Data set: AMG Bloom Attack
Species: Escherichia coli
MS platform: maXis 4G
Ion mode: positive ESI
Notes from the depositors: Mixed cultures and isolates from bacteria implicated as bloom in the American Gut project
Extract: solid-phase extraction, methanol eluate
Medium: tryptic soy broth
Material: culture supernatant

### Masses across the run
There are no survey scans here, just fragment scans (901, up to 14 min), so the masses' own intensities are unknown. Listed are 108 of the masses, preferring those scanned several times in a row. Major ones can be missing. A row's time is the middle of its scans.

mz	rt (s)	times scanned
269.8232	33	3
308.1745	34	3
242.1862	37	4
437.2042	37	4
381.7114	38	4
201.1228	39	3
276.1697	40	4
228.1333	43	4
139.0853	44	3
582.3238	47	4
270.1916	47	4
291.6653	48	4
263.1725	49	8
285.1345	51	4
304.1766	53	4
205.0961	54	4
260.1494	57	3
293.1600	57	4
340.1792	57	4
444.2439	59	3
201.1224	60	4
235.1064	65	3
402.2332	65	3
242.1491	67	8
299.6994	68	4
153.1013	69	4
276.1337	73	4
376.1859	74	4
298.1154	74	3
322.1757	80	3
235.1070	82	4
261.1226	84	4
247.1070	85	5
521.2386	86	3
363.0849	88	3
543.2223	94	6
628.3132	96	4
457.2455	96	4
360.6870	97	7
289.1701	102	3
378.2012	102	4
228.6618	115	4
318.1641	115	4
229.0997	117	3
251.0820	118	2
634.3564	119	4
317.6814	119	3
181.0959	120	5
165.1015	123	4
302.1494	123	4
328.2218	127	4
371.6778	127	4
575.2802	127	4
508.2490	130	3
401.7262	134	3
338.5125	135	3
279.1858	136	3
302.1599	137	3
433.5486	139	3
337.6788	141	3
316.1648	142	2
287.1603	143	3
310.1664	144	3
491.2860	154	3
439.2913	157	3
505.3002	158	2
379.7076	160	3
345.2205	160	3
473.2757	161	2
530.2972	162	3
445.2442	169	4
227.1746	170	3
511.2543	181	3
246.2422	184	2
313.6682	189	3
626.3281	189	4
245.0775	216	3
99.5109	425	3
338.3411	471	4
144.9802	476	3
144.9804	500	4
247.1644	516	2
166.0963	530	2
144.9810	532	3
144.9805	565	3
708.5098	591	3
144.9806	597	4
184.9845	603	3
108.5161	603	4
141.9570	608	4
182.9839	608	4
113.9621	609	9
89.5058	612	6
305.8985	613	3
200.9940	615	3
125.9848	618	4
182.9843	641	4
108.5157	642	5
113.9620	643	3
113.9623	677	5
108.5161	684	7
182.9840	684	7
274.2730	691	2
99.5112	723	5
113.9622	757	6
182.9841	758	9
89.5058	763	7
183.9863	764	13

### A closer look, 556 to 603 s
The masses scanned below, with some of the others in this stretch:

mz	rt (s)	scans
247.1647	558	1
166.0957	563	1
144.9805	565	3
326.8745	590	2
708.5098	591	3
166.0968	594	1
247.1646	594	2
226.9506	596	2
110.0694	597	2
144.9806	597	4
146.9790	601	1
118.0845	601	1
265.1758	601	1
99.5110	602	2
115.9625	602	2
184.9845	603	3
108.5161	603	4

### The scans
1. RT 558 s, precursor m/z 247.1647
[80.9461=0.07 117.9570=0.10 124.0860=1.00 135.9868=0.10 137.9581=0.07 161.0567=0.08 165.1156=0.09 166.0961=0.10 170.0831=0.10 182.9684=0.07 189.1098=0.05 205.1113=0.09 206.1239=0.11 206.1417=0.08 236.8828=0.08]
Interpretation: The ion is C12H19N6+. A better scan would help confirm this. (p = 0.96).
Peaks:
m/z 124.0860 C6H10N3+ (C6H9N3 lost)
m/z 161.0567 C6H5N6+ (C6H14 lost)
m/z 206.1417 C10H16N5+ (C2H3N lost)

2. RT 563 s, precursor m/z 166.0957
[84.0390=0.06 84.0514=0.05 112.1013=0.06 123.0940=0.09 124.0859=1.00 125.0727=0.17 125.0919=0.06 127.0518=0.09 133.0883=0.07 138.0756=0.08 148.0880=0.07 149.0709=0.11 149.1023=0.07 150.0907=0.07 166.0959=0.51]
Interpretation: Ion C8H12N3O+, likely [M+H]+ of C8H11N3O; structure open. (p = 0.84). Class: Organonitrogen compounds. A better scan would help confirm this.
Peaks:
m/z 124.0859 C6H10N3+ (C2H2O lost)
m/z 148.0880 C8H10N3+ (H2O lost)
m/z 149.0709 C8H9N2O+ (NH3 lost)
m/z 166.0959 C8H12N3O+ (precursor)

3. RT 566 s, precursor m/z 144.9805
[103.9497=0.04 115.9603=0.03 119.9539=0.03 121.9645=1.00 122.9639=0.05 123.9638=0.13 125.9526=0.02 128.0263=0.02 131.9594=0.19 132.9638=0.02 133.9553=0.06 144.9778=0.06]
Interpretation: Likely inorganic or metal-containing ion. (p = 0.80)

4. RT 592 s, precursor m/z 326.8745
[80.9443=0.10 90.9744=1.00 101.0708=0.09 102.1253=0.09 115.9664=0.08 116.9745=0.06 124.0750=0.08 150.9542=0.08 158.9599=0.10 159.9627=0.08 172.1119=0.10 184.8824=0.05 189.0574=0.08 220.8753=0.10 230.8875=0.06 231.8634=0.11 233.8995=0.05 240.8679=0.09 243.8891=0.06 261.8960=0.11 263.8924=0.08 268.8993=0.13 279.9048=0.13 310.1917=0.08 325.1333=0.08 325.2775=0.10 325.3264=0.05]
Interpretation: Reads as salt cluster ion (C2H6O6Cl2Na4K+). A better scan would help confirm this. (p = 0.92)

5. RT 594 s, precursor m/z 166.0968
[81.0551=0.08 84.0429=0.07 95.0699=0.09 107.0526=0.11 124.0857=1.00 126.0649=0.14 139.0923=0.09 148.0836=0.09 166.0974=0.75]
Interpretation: Ion C8H12N3O+, likely [M+H]+ of C8H11N3O; structure open. A better scan would help confirm this. (p = 0.89).
Peaks:
m/z 84.0429 C4H6NO+ (C4H6N2 lost)
m/z 124.0857 C6H10N3+ (C2H2O lost)
m/z 126.0649 C5H8N3O+ (C3H4 lost)
m/z 166.0974 C8H12N3O+ (precursor)
Candidates for C8H11N3O [M+H]+, with the chance of each:
0.06 N-(2,5-dimethylpyrimidin-4-yl)acetamide, CC(=O)Nc1nc(C)ncc1C (in silico)
0.05 N-(2,6-dimethylpyrimidin-4-yl)acetamide, CC(=O)Nc1cc(C)nc(C)n1 (in silico)
0.05 N-(4,6-dimethylpyrimidin-2-yl)acetamide, CC(=O)Nc1nc(C)cc(C)n1
0.84 other

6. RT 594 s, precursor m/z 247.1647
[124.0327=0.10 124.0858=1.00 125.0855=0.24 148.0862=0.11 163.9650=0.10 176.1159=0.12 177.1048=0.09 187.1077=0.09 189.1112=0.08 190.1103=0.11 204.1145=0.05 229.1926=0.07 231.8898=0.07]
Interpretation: Ion formula probably C11H23N2O4+. Some main peaks are unassigned, so the spectrum may be mixed.

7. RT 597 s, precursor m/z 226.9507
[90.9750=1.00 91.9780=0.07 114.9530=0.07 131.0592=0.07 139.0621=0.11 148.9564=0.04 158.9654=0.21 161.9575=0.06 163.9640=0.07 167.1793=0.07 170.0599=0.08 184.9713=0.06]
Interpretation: Likely salt cluster ion. A better scan would help confirm this. (p = 0.95)

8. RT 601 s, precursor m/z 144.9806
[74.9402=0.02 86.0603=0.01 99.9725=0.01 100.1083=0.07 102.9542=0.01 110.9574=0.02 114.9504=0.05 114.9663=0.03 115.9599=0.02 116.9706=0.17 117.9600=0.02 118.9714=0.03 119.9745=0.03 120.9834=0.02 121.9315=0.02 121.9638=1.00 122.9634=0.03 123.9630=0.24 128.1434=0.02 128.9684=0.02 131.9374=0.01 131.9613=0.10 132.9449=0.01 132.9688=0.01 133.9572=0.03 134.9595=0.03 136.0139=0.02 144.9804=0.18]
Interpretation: Likely inorganic or metal-containing ion. (p = 0.80)

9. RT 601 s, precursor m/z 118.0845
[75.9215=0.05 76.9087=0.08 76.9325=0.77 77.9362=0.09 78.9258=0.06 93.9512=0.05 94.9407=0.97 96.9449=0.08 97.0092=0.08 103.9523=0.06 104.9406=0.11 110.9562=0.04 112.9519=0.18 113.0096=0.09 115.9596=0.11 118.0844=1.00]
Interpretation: Likely inorganic or metal-containing ion. A better scan would help confirm this. (p = 0.77)

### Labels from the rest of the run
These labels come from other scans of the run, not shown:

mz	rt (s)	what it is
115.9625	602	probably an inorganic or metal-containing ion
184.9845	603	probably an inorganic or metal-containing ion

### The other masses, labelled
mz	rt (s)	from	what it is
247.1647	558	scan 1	probably C12H19N6+
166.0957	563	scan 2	probably C8H11N3O [M+H]+
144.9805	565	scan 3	probably an inorganic or metal-containing ion
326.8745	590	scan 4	probably a salt cluster ion
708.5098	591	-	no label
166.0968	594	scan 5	probably C8H11N3O [M+H]+
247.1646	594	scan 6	tentatively C11H23N2O4+ (the spectrum may be mixed)
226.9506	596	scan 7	probably a salt cluster ion
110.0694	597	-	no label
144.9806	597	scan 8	probably an inorganic or metal-containing ion
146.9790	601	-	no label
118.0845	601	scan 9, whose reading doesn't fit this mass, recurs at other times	no label (perhaps background, or a peak's tail)
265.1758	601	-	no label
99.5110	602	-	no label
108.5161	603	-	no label